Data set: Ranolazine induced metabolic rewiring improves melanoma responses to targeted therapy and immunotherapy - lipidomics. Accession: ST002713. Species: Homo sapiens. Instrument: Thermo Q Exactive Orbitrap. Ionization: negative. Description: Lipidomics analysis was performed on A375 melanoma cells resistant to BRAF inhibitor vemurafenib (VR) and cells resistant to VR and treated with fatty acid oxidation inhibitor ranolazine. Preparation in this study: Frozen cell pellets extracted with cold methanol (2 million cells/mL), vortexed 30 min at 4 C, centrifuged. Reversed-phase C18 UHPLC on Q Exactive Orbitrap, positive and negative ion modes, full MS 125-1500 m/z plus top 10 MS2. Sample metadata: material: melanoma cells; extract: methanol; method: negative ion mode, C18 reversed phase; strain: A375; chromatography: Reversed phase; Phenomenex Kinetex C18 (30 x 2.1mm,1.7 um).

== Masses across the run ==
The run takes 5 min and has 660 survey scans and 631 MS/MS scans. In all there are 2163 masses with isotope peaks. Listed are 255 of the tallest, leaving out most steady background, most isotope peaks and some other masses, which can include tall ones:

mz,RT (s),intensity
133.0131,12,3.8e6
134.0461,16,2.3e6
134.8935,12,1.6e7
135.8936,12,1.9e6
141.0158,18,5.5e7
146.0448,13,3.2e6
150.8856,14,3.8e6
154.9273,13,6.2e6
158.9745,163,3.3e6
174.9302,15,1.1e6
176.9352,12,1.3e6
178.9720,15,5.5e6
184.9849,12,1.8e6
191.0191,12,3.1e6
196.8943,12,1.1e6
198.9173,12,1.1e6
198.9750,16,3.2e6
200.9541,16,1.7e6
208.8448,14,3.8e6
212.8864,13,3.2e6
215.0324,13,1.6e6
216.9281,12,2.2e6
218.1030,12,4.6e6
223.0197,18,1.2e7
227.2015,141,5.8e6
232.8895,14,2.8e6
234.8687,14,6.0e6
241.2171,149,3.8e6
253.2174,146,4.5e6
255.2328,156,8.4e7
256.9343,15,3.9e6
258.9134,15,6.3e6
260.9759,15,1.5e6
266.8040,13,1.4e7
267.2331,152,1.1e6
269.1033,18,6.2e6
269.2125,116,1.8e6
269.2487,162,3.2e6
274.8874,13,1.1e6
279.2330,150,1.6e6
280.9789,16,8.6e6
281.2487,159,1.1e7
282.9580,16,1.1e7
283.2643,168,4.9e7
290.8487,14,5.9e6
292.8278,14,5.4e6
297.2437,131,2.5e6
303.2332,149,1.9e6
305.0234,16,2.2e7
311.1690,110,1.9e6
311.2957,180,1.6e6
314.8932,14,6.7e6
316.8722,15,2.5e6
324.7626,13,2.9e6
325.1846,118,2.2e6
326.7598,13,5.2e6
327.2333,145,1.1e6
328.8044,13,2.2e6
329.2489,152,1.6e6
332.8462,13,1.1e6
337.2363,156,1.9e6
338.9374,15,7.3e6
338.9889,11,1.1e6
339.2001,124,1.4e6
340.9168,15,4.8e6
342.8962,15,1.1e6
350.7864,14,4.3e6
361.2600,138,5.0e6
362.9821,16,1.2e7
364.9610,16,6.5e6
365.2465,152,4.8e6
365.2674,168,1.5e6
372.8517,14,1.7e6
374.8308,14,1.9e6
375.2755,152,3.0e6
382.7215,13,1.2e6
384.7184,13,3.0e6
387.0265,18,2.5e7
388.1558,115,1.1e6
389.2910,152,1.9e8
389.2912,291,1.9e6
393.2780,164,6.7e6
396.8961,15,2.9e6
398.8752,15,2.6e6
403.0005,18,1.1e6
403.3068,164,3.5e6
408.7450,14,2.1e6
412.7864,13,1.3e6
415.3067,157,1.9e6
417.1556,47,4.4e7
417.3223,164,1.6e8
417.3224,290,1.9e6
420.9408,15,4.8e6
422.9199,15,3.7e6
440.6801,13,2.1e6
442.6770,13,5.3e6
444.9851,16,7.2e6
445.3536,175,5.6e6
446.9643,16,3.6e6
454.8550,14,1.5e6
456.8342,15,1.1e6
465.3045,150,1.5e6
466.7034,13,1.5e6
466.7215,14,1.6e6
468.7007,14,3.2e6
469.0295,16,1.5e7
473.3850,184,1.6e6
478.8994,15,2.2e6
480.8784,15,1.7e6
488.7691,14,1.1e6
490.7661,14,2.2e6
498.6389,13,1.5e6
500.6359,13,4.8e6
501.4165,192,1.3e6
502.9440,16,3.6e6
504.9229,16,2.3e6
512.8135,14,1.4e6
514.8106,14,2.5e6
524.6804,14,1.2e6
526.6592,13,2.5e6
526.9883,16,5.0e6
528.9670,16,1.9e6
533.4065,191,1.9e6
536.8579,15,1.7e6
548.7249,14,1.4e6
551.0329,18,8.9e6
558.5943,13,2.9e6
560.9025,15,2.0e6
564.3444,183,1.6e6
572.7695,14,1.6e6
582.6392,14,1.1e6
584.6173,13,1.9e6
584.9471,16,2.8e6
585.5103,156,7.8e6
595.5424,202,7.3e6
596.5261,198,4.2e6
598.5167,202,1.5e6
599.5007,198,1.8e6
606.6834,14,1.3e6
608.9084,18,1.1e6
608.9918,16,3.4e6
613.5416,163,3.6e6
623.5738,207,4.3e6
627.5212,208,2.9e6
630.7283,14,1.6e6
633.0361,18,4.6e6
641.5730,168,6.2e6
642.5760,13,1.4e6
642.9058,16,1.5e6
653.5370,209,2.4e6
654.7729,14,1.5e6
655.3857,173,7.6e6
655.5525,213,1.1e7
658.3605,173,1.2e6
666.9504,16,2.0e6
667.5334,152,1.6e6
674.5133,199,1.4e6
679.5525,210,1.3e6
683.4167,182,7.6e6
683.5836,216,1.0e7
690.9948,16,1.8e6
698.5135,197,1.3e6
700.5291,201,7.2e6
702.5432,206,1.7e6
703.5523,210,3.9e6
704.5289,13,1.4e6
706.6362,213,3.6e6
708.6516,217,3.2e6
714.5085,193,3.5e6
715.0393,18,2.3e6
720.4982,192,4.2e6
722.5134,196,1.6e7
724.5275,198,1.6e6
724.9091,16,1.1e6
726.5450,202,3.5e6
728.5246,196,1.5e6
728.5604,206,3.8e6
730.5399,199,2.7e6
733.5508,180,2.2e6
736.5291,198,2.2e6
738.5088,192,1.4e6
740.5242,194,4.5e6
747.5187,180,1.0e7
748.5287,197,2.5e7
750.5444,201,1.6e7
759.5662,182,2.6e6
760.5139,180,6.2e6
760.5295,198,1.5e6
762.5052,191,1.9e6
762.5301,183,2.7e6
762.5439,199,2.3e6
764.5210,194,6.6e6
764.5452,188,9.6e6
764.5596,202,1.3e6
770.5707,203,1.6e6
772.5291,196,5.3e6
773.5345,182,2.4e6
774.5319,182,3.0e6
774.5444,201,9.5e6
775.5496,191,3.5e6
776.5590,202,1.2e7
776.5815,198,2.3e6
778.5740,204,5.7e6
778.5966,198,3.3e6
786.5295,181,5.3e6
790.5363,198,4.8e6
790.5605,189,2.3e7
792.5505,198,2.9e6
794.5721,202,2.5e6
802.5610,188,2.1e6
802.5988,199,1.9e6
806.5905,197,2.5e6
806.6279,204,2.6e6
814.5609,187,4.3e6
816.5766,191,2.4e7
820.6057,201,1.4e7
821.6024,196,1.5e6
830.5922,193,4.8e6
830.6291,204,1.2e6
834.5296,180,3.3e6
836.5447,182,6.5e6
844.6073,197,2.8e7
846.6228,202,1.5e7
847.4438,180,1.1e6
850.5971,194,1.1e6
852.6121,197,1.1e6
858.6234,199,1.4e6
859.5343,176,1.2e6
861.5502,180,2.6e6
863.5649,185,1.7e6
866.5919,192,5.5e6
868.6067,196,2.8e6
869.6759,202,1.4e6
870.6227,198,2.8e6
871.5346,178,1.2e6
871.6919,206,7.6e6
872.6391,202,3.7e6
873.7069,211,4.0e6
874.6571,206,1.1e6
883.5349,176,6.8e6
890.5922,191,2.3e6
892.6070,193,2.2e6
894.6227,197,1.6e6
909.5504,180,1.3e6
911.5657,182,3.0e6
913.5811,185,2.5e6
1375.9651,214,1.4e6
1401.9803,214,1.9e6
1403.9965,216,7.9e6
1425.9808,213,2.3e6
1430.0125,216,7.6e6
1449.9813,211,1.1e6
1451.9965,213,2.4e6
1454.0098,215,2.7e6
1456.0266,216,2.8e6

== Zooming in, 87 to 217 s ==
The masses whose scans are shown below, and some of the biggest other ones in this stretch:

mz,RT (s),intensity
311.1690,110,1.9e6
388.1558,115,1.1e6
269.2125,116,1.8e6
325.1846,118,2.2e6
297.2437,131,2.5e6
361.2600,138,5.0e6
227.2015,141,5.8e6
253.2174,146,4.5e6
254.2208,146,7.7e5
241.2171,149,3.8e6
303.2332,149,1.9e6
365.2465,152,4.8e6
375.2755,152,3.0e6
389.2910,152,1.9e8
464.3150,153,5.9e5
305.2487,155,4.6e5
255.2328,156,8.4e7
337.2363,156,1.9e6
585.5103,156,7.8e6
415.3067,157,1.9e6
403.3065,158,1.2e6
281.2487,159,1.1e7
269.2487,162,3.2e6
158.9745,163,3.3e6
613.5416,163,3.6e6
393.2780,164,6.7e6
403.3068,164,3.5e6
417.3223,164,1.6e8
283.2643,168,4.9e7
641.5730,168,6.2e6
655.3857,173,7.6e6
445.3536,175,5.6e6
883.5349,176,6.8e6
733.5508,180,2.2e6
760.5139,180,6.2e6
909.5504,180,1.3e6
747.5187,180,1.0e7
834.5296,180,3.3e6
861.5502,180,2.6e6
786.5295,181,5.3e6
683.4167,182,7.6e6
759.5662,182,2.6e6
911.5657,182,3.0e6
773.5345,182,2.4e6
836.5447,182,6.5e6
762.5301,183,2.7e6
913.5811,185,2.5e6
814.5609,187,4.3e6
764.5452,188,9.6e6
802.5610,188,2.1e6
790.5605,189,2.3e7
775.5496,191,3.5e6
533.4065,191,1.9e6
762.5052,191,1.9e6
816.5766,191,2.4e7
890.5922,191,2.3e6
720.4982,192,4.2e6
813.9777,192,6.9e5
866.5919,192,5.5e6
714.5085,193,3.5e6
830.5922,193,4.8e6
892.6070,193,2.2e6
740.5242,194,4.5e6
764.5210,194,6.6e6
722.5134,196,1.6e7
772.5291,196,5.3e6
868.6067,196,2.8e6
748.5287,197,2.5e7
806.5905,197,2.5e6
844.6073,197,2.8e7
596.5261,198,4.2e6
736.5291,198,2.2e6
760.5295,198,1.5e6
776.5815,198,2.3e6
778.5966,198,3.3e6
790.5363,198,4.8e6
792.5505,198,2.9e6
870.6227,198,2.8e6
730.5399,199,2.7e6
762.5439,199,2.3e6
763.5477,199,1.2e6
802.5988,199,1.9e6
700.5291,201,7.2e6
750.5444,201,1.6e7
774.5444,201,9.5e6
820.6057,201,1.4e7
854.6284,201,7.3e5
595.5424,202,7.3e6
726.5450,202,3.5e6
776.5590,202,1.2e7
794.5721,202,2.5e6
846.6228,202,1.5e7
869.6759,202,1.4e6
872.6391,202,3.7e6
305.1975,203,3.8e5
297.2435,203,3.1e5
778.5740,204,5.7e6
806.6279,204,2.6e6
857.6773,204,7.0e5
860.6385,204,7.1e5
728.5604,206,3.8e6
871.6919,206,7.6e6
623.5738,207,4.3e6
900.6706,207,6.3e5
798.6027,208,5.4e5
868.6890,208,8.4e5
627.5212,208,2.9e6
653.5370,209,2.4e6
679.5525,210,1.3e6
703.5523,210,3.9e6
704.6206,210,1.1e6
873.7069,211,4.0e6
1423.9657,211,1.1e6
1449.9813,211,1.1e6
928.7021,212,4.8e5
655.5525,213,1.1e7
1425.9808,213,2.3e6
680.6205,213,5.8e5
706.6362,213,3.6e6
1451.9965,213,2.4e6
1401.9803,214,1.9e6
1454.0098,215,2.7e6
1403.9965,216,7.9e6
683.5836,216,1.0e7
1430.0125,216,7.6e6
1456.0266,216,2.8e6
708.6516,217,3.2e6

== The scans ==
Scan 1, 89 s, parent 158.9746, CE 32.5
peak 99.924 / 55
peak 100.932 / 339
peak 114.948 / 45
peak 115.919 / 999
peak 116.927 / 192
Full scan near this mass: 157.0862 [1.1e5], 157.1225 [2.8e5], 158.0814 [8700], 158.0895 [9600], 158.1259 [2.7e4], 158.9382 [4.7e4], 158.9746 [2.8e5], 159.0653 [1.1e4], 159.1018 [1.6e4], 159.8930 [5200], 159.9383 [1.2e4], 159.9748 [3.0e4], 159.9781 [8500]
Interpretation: Likely inorganic or metal-containing ion.

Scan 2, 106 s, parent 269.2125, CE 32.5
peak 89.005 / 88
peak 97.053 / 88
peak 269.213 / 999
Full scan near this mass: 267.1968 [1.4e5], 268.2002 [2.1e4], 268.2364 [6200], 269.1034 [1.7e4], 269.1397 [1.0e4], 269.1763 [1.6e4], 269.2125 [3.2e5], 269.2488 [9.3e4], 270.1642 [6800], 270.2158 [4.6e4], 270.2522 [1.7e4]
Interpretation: Composition C16H29O3-; not identified further. A better scan would help confirm this.

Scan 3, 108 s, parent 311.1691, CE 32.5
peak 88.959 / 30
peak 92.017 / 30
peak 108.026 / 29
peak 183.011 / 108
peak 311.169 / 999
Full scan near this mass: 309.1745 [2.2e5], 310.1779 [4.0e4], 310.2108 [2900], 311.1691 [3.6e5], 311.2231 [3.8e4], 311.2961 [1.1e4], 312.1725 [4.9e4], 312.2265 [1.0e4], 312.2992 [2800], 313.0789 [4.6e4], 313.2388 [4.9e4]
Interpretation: Best ion formula, uncertain: C17H27O3S-.
Possible structures for C17H28O3S [M-H]- (probability): C11-LAS, CCCCCCC(CCCC)c1ccc(S(=O)(=O)O)cc1 0.24; 4-undecan-3-ylbenzenesulfonic acid, CCCCCCCCC(CC)c1ccc(S(=O)(=O)O)cc1 0.03; none of these 0.73
Assigned peaks: 183.011 = C8H7O3S- loss of C9H20; 311.169 = C17H27O3S- (precursor)

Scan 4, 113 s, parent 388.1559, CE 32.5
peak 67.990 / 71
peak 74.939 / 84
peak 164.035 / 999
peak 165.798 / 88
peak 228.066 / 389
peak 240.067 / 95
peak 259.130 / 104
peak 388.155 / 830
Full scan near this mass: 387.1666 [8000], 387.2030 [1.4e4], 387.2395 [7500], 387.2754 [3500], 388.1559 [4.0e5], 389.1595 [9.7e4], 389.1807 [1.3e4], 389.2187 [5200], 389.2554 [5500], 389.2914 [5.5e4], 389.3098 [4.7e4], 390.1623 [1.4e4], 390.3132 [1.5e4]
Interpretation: Best ion formula, uncertain: C24H22NO4-. A better scan would help confirm this.
Assigned peaks: 164.035 = C8H6NO3-; 228.066 = C13H10NO3- loss of C11H12O; 240.067 = C14H10NO3- loss of C10H12O; 388.155 = C24H22NO4- (precursor)

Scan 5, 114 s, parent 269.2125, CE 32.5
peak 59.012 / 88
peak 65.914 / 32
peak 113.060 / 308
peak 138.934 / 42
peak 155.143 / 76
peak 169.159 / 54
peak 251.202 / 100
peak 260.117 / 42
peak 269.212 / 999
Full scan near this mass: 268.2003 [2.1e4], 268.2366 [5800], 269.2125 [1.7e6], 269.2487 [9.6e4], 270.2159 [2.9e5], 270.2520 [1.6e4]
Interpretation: Composition C16H29O3-; not identified further.

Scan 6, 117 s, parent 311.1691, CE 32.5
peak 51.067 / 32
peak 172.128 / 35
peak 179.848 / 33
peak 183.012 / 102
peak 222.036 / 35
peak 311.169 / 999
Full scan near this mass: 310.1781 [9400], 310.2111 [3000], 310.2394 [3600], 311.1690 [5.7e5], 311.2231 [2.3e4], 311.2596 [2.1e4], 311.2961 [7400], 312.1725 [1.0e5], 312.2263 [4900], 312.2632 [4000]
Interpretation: [M-H]- of C17H28O3S; probably C11-LAS, CCCCCCC(CCCC)c1ccc(S(=O)(=O)O)cc1 or a near isomer.
Possible structures for C17H28O3S [M-H]- (probability): C11-LAS, CCCCCCC(CCCC)c1ccc(S(=O)(=O)O)cc1 0.35; 4-undecan-3-ylbenzenesulfonic acid, CCCCCCCCC(CC)c1ccc(S(=O)(=O)O)cc1 0.11; 4-undecylbenzenesulfonic acid, CCCCCCCCCCCc1ccc(S(=O)(=O)O)cc1 0.03; none of these 0.51
Assigned peaks: 183.012 = C8H7O3S- loss of C9H20; 311.169 = C17H27O3S- (precursor)

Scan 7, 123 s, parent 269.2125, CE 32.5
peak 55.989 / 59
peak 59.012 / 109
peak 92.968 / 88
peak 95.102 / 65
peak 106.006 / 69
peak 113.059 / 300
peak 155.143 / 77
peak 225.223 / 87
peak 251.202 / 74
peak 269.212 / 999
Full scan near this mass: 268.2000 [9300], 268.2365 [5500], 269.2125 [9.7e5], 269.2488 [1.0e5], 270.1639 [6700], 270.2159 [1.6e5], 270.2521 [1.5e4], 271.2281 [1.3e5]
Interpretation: Composition C16H29O3-; not identified further.

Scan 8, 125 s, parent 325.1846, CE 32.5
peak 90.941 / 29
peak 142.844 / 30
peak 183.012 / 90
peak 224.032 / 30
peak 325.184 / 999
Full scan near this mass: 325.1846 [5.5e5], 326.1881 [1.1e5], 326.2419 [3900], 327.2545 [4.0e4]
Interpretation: C18H29O3S-; most likely C18H30O3S as [M-H]-. No structure assigned.
Possible structures for C18H30O3S [M-H]- (probability): 2-dodecylbenzenesulfonic acid, CCCCCCCCCCCCc1ccccc1S(=O)(=O)O 0.29; 4-dodecan-3-ylbenzenesulfonic acid, CCCCCCCCCC(CC)c1ccc(S(=O)(=O)O)cc1 0.07; Dodecylbenzenesulfonic acid, CCCCCCCCCCCCc1ccc(S(=O)(=O)O)cc1 0.05; none of these 0.59
Assigned peaks: 183.012 = C8H7O3S- loss of C10H22; 325.184 = C18H29O3S- (precursor)

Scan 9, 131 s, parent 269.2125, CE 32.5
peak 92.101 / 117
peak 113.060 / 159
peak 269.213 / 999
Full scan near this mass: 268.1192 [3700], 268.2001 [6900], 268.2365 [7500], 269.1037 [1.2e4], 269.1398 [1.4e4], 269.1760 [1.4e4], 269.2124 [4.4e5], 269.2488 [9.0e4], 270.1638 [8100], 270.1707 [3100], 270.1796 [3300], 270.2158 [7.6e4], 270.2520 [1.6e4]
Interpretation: Best ion formula, uncertain: C16H29O3-. A better scan would help confirm this.

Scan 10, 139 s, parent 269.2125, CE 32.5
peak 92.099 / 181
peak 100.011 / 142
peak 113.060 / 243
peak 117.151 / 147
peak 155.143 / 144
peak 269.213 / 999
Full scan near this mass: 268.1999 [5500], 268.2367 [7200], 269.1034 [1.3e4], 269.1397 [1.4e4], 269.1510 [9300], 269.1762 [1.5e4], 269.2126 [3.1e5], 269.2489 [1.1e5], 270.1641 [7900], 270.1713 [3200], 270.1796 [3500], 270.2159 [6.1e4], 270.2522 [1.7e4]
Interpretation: Best ion formula, uncertain: C16H29O3-. A better scan would help confirm this.

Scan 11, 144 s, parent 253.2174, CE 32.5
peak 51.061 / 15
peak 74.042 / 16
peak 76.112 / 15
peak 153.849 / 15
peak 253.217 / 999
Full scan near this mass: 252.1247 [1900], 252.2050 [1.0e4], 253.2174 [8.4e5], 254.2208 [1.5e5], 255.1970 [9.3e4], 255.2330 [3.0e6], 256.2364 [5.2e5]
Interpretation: Composition C16H29O2-; not identified further.

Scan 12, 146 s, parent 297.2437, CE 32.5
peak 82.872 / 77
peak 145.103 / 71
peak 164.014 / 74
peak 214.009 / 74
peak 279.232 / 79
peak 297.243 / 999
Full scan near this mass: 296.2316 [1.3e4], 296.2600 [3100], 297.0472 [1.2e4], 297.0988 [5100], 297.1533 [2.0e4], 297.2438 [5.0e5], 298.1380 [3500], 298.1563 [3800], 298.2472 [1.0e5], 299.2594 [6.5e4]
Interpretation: C18H33O3-; most likely C18H34O3 as [M-H]-. No structure assigned.

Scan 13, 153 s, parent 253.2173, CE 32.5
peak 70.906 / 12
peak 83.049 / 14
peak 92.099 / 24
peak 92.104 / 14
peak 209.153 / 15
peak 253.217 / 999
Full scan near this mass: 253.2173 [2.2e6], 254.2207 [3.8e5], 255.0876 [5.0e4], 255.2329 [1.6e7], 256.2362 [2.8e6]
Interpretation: C16H29O2-; most likely C16H30O2 as [M-H]-. No structure assigned.

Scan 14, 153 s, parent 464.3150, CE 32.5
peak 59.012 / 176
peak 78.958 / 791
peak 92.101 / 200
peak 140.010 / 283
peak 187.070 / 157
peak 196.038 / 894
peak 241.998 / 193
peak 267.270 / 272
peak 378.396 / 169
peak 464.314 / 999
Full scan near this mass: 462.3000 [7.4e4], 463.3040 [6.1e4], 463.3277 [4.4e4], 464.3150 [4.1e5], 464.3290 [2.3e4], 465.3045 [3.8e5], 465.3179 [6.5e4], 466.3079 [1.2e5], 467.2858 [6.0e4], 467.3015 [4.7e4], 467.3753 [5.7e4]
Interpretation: Composition C23H47NO6P-; not identified further. A better scan would help confirm this.

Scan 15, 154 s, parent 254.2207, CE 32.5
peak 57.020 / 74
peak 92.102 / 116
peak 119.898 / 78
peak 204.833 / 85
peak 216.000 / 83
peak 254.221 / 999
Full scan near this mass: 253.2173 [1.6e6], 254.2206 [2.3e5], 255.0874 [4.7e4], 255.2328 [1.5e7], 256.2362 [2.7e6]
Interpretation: Best ion formula, uncertain: C16H29O2-. The selected precursor is its M+1 isotope peak.

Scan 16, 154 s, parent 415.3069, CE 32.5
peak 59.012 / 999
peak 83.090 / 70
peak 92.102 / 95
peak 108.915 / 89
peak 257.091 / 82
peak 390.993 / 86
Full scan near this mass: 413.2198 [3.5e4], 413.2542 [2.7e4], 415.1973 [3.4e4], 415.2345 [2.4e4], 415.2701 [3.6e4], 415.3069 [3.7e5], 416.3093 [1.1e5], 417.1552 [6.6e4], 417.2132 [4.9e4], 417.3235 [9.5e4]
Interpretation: Best ion formula, uncertain: C23H43O6-.

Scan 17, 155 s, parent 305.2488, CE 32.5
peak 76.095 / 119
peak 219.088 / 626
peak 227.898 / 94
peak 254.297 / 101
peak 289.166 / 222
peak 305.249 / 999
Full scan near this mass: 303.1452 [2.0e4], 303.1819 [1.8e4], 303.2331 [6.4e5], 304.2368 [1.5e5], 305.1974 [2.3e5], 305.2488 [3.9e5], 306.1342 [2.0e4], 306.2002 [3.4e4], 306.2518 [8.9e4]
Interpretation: Composition C20H33O2-; not identified further.

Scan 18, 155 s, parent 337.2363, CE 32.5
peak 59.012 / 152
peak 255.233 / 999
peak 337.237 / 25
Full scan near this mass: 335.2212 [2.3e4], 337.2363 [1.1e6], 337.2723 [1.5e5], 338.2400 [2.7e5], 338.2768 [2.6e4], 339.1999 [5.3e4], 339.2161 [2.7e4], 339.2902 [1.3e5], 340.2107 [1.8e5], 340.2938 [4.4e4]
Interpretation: Best ion formula, uncertain: C18H34NaO4-. This ion alone may not settle the call.
Assigned peaks: 255.233 = C16H31O2- loss of C2H3NaO2; 337.237 = C18H34NaO4- (precursor)

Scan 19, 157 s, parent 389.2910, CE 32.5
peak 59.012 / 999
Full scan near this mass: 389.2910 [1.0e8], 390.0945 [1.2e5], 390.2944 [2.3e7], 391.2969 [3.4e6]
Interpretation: Best ion formula, uncertain: C21H41O6-. A better scan would help confirm this.

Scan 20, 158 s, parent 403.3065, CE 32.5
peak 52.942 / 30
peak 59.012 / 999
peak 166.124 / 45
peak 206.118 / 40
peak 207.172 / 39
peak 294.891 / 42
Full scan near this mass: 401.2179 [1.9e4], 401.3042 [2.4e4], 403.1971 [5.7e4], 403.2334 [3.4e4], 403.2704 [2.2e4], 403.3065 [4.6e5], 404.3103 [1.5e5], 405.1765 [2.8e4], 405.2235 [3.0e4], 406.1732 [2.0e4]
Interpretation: Best ion formula, uncertain: C22H43O6-.

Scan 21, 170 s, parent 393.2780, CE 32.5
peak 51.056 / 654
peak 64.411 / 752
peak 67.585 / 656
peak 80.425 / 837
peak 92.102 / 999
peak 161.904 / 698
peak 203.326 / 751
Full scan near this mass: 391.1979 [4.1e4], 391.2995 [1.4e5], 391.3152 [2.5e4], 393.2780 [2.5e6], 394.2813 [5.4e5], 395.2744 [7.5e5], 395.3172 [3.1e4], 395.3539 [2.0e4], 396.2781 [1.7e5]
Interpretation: Best ion formula, uncertain: C20H42O5P-. Some main peaks are unassigned, so the spectrum may be mixed.

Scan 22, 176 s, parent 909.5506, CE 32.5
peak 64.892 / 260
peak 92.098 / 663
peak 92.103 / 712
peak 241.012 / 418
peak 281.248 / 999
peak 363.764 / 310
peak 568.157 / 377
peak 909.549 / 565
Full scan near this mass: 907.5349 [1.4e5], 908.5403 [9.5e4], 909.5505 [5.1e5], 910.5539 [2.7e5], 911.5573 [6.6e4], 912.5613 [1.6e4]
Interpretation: C49H82O13P-; most likely C49H83O13P as [M-H]-. No structure assigned. Some main peaks are unassigned, so the spectrum may be mixed.

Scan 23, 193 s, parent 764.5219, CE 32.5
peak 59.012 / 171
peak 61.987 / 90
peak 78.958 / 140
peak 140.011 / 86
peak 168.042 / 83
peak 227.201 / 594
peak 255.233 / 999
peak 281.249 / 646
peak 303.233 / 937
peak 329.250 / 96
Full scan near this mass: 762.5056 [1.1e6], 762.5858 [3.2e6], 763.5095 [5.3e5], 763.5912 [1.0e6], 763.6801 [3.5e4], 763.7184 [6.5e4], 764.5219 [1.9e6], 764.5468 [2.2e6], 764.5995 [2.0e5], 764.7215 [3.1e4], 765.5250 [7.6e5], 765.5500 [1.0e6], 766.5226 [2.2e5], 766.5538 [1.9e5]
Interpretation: C43H75NO8P-; most likely C43H76NO8P as [M-H]-. No structure assigned. The spectrum may be mixed.
Assigned peaks: 140.011 = C2H7NO4P-; 168.042 = C4H11NO4P-; 227.201 = C14H27O2-; 255.233 = C16H31O2-; 281.249 = C18H33O2-; 303.233 = C20H31O2-

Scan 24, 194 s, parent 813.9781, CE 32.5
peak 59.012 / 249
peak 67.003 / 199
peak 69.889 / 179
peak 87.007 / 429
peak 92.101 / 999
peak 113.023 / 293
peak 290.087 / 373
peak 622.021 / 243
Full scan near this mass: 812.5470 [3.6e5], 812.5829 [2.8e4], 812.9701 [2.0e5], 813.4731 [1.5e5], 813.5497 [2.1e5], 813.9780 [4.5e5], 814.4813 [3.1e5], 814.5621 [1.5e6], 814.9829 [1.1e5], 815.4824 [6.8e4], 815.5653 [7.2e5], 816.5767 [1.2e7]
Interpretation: Likely multiply charged ion. This ion alone may not settle the call. The spectrum may be mixed.

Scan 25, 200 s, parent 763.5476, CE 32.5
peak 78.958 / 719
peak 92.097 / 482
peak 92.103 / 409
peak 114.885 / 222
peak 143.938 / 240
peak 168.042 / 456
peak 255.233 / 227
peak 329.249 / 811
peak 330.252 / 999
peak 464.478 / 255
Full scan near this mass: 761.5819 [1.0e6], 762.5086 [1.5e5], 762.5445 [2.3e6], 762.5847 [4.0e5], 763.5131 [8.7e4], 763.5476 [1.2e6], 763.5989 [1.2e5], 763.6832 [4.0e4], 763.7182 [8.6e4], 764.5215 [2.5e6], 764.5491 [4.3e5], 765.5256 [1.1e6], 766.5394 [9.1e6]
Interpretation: Best ion formula, uncertain: C44H77NO7P-. The selected precursor is its M+1 isotope peak.

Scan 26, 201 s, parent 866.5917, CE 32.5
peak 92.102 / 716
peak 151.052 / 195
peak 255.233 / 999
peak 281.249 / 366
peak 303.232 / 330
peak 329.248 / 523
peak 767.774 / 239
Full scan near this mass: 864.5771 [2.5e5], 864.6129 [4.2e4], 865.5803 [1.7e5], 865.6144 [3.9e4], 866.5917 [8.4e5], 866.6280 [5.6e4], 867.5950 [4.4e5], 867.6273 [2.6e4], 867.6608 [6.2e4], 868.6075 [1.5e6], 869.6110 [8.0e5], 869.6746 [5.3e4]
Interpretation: C48H85NO10P-; most likely C46H82NO8P as [M+CH3COO]-. No structure assigned.
Assigned peaks: 151.052 = C5H12O3P-; 255.233 = C16H31O2-; 281.249 = C18H33O2-; 303.232 = C20H31O2-; 329.248 = C22H33O2-

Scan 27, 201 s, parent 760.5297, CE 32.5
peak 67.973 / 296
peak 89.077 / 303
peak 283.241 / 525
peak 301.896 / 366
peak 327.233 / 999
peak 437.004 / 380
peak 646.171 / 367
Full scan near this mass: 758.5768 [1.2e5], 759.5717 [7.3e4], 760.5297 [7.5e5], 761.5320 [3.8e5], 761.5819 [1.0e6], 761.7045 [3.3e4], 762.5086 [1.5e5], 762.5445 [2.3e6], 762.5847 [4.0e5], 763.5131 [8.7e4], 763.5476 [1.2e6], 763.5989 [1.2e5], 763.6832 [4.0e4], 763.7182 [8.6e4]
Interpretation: Best ion formula, uncertain: C44H75NO7P-. Some main peaks are unassigned, so the spectrum may be mixed.

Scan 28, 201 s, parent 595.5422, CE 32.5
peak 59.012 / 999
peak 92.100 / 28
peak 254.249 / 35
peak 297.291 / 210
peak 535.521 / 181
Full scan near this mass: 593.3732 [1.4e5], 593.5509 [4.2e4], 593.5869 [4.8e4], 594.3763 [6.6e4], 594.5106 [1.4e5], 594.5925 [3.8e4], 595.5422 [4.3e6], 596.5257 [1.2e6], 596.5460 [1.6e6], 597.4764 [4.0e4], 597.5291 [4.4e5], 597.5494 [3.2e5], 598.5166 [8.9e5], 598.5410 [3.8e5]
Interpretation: C36H71N2O4-; most likely C34H68N2O2 as [M+CH3COO]-. No structure assigned.

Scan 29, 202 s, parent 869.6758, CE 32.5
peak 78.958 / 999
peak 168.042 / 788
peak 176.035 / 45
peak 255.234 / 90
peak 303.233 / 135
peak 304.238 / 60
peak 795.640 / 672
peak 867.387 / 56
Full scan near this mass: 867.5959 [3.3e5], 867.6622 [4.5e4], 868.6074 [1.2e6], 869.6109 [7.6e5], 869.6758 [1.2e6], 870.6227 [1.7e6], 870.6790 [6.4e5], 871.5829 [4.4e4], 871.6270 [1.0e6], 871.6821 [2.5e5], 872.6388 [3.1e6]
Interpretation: Composition C49H94N2O8P-; not identified further.

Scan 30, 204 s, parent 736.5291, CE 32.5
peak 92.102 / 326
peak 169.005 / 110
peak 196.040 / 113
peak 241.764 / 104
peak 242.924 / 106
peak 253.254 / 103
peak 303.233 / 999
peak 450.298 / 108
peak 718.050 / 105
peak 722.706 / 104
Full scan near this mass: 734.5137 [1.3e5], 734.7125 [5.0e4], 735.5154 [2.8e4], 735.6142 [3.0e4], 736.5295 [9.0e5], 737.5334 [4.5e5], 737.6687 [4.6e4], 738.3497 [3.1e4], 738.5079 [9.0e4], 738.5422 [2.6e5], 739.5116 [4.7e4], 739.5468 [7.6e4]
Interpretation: Tentatively the lipid PC O-34:5 (C42H76NO7P, [M-H]-). A better scan would help confirm this.
Assigned peaks: 169.005 = C7H6O3P-; 303.233 = C20H31O2-; 450.298 = C22H45NO6P-

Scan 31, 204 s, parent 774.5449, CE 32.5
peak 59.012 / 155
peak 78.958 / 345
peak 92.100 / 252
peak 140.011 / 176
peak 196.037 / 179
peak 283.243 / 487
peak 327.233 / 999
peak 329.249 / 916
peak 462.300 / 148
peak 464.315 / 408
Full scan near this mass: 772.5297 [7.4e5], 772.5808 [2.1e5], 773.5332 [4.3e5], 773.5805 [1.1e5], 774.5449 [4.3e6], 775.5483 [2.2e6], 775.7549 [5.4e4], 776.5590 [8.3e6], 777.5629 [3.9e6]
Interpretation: Tentatively the lipid PE O-40:7 (C45H78NO7P, [M-H]-).
Assigned peaks: 140.011 = C2H7NO4P-; 196.037 = C5H11NO5P-; 283.243 = C21H31-; 327.233 = C22H31O2-; 329.249 = C22H33O2-; 462.300 = C23H45NO6P-; 464.315 = C30H42NO3-

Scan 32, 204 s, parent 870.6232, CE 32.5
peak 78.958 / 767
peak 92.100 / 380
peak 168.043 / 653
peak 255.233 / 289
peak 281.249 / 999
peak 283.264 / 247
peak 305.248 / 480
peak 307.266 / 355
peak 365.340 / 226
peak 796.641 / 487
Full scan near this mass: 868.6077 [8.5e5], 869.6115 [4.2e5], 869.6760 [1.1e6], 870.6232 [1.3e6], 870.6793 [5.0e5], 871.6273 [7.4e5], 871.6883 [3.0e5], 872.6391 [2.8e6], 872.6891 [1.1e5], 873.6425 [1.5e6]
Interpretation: Best ion formula, uncertain: C48H89NO10P-.

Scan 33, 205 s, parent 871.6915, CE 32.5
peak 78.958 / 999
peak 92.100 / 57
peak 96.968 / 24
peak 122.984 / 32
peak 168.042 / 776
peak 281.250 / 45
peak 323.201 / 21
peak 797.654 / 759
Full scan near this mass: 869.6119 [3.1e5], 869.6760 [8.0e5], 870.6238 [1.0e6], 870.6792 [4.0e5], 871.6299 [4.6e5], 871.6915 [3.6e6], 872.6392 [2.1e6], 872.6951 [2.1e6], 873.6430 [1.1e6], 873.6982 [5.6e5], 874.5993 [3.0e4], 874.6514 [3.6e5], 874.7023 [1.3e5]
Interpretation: C49H96N2O8P-; most likely C47H93N2O6P as [M+CH3COO]-. No structure assigned. Likely class: Sphingolipids.
Assigned peaks: 168.042 = C4H11NO4P-; 797.654 = C46H90N2O6P- loss of C3H6O2

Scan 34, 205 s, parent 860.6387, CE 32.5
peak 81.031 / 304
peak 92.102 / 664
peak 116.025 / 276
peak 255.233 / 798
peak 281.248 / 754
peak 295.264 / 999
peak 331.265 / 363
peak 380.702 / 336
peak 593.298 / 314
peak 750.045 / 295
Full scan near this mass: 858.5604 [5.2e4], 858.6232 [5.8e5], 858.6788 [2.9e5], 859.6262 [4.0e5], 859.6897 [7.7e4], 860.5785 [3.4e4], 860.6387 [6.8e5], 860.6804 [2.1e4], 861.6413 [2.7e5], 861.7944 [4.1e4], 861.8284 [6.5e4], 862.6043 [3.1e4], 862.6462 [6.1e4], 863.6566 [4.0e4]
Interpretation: C47H91NO10P-; most likely C46H90NO8P as [M+HCOO]-. No structure assigned.

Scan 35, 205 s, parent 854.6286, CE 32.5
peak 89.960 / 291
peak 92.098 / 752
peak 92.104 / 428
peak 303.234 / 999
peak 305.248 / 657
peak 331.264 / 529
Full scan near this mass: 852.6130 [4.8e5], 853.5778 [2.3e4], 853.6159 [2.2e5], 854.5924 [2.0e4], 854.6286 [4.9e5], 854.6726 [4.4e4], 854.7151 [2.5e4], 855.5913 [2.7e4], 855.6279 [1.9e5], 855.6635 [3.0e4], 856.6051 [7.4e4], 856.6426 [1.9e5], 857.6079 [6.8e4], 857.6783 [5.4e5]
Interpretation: Likely the lipid PS 42:1 (C48H92NO10P, [M-H-H2O]-). This ion alone may not settle the call.
Assigned peaks: 305.248 = C20H33O2-; 331.264 = C22H35O2-

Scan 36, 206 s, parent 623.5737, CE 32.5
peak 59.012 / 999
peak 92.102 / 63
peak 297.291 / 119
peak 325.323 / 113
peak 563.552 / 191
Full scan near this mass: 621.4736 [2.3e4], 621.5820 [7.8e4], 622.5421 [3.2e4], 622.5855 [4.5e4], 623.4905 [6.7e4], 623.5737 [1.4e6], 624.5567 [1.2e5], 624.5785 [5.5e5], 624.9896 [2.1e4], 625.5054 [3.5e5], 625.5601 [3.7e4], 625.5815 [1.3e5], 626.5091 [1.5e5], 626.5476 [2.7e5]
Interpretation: C38H75N2O4-; most likely C36H72N2O2 as [M+CH3COO]-. No structure assigned.

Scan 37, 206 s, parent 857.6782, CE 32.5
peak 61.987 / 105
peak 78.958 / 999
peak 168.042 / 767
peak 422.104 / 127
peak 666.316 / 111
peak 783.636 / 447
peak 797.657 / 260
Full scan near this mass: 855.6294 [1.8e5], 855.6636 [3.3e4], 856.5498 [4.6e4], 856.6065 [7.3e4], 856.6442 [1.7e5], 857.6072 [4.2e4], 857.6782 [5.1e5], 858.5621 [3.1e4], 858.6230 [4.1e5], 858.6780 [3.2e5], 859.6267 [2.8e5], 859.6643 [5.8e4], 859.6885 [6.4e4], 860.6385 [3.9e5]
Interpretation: Comes out with scan 33, and the two masses fit one molecule, C47H93N2O6P, as [M+CH3COO]- there and [M+HCOO]- here. Lipid: SM 42:2;O2 (C47H93N2O6P, [M+HCOO]-). Only the total of carbons and double bonds is known.
Assigned peaks: 168.042 = C4H11NO4P-; 783.636 = C45H88N2O6P- loss of C3H6O2

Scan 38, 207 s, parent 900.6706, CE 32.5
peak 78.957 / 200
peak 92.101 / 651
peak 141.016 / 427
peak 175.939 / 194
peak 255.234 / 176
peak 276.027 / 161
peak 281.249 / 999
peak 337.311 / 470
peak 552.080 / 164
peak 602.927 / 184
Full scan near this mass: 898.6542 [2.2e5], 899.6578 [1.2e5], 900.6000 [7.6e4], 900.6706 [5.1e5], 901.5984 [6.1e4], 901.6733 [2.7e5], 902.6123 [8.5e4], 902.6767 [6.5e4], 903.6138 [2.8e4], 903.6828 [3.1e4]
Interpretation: Best ion formula, uncertain: C50H95NO10P-. Some main peaks are unassigned, so the spectrum may be mixed.

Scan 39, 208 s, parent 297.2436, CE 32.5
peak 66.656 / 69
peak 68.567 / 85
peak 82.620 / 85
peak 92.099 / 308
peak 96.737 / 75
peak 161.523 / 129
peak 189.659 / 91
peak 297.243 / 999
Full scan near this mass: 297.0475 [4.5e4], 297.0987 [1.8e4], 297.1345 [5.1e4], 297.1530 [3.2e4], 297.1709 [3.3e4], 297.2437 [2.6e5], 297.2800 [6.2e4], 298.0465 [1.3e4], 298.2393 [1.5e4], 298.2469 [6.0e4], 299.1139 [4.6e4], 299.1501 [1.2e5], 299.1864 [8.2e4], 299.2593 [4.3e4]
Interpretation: Best ion formula, uncertain: C18H33O3-. A better scan would help confirm this.

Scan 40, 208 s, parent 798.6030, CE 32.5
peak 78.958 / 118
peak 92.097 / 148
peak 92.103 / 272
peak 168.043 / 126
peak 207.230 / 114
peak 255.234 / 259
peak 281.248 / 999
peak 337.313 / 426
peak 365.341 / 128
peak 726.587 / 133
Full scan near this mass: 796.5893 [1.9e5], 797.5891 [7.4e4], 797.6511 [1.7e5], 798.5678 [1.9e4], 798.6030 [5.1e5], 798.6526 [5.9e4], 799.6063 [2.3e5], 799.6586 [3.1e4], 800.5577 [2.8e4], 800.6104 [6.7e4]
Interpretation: C45H85NO8P-; most likely C45H86NO8P as [M-H]-. No structure assigned.

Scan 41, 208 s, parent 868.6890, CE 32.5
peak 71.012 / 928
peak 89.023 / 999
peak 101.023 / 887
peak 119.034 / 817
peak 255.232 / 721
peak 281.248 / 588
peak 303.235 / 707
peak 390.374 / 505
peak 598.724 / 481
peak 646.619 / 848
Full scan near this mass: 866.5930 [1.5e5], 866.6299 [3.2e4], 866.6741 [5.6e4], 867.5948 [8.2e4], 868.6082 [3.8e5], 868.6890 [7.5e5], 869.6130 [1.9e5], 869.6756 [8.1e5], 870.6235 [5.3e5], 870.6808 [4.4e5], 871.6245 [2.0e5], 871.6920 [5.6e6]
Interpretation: Composition C50H94NO10-; not identified further.

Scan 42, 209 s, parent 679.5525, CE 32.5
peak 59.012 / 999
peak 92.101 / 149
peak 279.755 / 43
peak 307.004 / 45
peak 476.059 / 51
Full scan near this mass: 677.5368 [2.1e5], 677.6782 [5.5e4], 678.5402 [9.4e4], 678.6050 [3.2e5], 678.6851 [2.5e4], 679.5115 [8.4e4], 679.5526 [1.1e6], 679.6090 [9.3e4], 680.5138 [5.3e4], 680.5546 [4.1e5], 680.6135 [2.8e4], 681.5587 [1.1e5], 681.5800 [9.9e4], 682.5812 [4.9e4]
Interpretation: Best ion formula, uncertain: C41H75O7-.

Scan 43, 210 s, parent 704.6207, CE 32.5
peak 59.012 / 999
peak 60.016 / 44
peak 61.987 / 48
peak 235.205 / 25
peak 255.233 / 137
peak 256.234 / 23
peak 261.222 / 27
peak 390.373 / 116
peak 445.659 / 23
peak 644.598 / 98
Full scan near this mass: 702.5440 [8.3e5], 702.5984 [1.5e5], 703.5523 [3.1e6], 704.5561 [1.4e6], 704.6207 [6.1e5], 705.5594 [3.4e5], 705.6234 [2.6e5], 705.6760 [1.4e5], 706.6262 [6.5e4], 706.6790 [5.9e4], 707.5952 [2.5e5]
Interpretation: Best ion formula, uncertain: C44H82NO5-. The spectrum may be mixed.

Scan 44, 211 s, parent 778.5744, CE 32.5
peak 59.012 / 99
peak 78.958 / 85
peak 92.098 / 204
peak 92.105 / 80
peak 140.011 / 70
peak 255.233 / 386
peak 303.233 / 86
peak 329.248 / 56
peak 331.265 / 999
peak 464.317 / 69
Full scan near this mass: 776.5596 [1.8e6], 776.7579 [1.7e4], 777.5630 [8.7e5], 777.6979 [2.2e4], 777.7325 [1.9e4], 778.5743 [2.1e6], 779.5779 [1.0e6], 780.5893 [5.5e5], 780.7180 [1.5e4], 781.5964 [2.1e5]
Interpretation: C45H81NO7P-; most likely C45H82NO7P as [M-H]-. No structure assigned.
Assigned peaks: 140.011 = C2H7NO4P-; 255.233 = C16H31O2-; 303.233 = C20H31O2-; 329.248 = C22H33O2-; 331.265 = C22H35O2-

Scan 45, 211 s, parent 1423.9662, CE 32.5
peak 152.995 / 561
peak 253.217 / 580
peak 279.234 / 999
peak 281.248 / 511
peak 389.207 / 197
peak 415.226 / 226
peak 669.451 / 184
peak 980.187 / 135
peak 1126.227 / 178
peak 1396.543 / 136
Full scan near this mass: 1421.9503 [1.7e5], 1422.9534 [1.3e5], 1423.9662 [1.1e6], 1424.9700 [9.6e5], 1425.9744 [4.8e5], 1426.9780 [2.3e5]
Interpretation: C79H141O17P2-; most likely C79H142O17P2 as [M-H]-. No structure assigned.

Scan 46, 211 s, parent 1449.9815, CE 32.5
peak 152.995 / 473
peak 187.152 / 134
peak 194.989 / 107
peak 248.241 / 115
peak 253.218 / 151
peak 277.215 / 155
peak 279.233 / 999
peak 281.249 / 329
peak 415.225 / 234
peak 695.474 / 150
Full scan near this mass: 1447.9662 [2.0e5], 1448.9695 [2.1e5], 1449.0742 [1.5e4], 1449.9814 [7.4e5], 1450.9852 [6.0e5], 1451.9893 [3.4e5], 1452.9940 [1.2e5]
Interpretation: C81H143O17P2-; most likely C81H144O17P2 as [M-H]-. No structure assigned.
Assigned peaks: 152.995 = C3H6O5P-; 253.218 = C16H29O2-; 279.233 = C18H31O2-; 281.249 = C18H33O2-; 415.225 = C21H36O6P-

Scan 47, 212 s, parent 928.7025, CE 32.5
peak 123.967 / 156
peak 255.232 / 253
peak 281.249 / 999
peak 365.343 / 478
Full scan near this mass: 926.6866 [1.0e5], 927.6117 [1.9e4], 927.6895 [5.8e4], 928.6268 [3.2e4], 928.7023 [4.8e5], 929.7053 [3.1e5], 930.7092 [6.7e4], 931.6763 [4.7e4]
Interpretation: Composition C52H99NO10P-; not identified further.

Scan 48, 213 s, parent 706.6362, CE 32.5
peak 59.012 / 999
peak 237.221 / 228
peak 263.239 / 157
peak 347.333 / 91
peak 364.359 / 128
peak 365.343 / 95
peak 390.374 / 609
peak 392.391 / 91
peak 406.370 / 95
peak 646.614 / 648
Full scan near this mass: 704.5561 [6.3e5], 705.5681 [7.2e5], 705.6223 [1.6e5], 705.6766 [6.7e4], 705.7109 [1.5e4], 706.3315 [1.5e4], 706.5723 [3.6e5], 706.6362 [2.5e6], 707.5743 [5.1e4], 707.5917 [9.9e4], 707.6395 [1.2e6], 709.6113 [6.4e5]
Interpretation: Composition C44H84NO5-; not identified further.
Assigned peaks: 237.221 = C16H29O-; 390.374 = C26H48NO-; 646.614 = C42H80NO3- loss of C2H4O2

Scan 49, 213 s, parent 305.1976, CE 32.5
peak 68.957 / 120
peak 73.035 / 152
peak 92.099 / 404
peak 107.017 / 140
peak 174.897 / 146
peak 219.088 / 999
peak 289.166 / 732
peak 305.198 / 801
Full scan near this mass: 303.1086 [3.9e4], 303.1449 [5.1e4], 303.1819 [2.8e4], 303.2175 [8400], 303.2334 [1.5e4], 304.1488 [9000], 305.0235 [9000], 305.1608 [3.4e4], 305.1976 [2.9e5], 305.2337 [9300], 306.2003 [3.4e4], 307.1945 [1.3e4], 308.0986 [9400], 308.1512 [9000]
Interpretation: Best ion formula, uncertain: C15H29O6-. A better scan would help confirm this.
Assigned peaks: 219.088 = C9H15O6- loss of C6H14; 289.166 = C14H25O6- loss of CH4; 305.198 = C15H29O6- (precursor)

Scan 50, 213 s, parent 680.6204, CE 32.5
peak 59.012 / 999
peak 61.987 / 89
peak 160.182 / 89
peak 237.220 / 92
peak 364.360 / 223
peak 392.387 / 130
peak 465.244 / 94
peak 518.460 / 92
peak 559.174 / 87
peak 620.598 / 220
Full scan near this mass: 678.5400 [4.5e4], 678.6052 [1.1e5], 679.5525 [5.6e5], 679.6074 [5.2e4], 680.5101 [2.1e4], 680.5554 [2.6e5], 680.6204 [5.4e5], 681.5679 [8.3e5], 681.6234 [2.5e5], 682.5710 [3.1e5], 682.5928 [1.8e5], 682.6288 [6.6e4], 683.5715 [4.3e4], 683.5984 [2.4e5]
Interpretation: Best ion formula, uncertain: C42H82NO5-. This ion alone may not settle the call.

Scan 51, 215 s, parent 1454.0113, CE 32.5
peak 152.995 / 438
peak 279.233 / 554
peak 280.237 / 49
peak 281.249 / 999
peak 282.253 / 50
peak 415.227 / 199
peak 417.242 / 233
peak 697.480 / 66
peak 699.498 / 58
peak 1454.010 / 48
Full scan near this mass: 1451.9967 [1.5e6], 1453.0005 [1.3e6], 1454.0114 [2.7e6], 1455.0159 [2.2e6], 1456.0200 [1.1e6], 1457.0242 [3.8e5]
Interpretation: Best ion formula, uncertain: C81H147O17P2-. This spectrum alone may not be enough to confirm it.
Assigned peaks: 152.995 = C3H6O5P-; 279.233 = C18H31O2-; 281.249 = C18H33O2-; 415.227 = C28H31O3-; 417.242 = C28H33O3-; 1454.010 = C81H147O17P2- (precursor)

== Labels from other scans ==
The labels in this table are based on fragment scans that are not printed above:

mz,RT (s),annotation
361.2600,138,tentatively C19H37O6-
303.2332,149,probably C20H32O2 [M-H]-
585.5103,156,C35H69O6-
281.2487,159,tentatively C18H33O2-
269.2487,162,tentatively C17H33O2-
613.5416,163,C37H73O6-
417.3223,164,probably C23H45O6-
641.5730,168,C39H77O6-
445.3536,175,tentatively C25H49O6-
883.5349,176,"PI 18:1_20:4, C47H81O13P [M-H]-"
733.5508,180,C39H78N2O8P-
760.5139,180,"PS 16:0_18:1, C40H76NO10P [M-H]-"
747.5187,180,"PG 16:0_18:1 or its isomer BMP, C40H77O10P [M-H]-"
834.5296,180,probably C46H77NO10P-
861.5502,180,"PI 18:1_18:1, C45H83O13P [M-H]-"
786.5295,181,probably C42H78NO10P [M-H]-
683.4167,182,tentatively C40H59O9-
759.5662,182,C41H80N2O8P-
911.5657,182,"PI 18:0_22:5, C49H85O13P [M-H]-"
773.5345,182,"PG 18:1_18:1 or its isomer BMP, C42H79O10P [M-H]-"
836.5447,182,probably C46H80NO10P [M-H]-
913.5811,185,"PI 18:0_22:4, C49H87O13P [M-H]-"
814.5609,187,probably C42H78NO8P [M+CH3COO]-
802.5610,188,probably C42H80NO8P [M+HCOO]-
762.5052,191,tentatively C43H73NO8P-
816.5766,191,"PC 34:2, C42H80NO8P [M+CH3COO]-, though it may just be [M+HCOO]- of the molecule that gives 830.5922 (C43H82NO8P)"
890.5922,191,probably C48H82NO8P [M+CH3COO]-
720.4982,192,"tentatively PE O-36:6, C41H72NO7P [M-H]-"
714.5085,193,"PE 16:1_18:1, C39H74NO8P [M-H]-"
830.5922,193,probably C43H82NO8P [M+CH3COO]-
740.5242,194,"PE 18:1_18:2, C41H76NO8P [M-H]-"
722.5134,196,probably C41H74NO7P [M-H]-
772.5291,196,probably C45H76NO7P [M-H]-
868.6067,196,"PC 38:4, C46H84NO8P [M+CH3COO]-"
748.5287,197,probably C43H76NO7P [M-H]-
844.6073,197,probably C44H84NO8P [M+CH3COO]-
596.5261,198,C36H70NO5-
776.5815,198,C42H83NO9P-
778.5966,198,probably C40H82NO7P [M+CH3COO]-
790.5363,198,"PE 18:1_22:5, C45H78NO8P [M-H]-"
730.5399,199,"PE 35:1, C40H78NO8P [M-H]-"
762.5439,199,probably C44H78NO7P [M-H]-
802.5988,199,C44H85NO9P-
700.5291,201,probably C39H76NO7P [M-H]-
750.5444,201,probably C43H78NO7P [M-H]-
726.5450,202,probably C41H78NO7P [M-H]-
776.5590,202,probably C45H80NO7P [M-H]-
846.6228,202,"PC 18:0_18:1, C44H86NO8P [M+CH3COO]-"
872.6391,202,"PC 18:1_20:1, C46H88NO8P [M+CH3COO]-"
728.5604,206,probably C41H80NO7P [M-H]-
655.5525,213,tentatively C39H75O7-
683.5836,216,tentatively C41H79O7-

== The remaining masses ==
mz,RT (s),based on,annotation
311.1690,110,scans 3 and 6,"likely C11-LAS or an isomer, C17H28O3S [M-H]-, usually a lab contaminant"
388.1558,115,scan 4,tentatively C24H22NO4-
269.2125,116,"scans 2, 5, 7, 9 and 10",probably C16H29O3-
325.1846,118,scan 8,probably C18H30O3S [M-H]-
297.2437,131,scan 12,probably C18H34O3 [M-H]-
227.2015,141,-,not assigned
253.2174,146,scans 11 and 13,probably C16H30O2 [M-H]-
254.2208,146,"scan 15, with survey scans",probably an isotope peak of 253.2174
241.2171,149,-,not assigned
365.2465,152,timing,probably [M+Cl]- of the molecule that gives 389.2910 (tentatively C19H38O4)
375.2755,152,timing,probably [M+HCOO]- of the molecule that gives 389.2910 (tentatively C19H38O4)
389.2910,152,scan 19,"tentatively C21H41O6-, which with 375.2755 and 365.2465 fits [M+CH3COO]- of C19H38O4"
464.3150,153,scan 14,probably C23H47NO6P-
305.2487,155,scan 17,probably C20H33O2-
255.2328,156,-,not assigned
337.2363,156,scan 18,tentatively C18H34NaO4-
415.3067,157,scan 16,tentatively C23H43O6-
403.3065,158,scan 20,tentatively C22H43O6-
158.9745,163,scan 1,probably an inorganic or metal-containing ion
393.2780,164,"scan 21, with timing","tentatively C20H42O5P- (the spectrum may be mixed), though it may just be [M+Cl]- of the molecule that gives 417.3223 (C21H42O4)"
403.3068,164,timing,probably [M+HCOO]- of the molecule that gives 417.3223 (C21H42O4)
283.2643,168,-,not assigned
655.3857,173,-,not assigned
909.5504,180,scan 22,probably C49H83O13P [M-H]- (the spectrum may be mixed)
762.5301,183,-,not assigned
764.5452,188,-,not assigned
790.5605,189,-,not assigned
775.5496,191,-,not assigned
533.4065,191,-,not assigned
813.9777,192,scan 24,probably a multiply charged ion
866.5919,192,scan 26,probably C46H82NO8P [M+CH3COO]-
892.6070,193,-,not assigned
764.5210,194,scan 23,probably C43H76NO8P [M-H]- (the spectrum may be mixed)
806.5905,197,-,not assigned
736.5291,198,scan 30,"tentatively PC O-34:5, C42H76NO7P [M-H]-"
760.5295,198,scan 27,tentatively C44H75NO7P- (the spectrum may be mixed)
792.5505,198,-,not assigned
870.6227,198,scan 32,tentatively C48H89NO10P-
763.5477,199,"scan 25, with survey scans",probably an isotope peak of 762.5439
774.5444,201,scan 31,"tentatively PE O-40:7, C45H78NO7P [M-H]-"
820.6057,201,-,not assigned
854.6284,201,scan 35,"likely PS 42:1, C48H92NO10P [M-H-H2O]-"
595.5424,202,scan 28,probably C34H68N2O2 [M+CH3COO]-
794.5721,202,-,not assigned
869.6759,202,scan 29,probably C49H94N2O8P-
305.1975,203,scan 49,tentatively C15H29O6-
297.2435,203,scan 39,tentatively C18H33O3-
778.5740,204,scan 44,probably C45H82NO7P [M-H]-
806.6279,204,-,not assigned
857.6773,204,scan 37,"SM 42:2;O2, C47H93N2O6P [M+HCOO]-"
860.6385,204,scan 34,probably C46H90NO8P [M+HCOO]-
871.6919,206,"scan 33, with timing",probably [M+CH3COO]- of the molecule that gives 857.6773 (SM 42:2;O2)
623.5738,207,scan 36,probably C36H72N2O2 [M+CH3COO]-
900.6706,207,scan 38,tentatively C50H95NO10P- (the spectrum may be mixed)
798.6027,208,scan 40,probably C45H86NO8P [M-H]-
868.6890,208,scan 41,probably C50H94NO10-
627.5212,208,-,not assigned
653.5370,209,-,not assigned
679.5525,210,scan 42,tentatively C41H75O7-
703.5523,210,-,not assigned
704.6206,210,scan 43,tentatively C44H82NO5- (the spectrum may be mixed)
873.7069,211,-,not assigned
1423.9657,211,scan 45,probably C79H142O17P2 [M-H]-
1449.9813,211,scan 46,probably C81H144O17P2 [M-H]-
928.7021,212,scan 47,probably C52H99NO10P-
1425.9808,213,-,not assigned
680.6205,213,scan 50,tentatively C42H82NO5-
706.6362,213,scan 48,C44H84NO5-
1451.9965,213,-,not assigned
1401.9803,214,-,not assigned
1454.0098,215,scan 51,tentatively C81H147O17P2-
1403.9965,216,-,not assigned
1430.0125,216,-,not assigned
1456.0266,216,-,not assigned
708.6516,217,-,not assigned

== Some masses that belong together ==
- At 152 s, 3 masses probably come from one molecule, C19H38O4: 389.2910 [M+CH3COO]-, 375.2755 [M+HCOO]- and 365.2465 [M+Cl]-.
- At 164 s, 2 masses probably come from one molecule, C21H42O4: 417.3223 [M+CH3COO]- and 403.3068 [M+HCOO]-.
- At 204 s, 2 masses probably come from one molecule, SM 42:2;O2 (C47H93N2O6P): 857.6773 [M+HCOO]- and 871.6919 [M+CH3COO]-.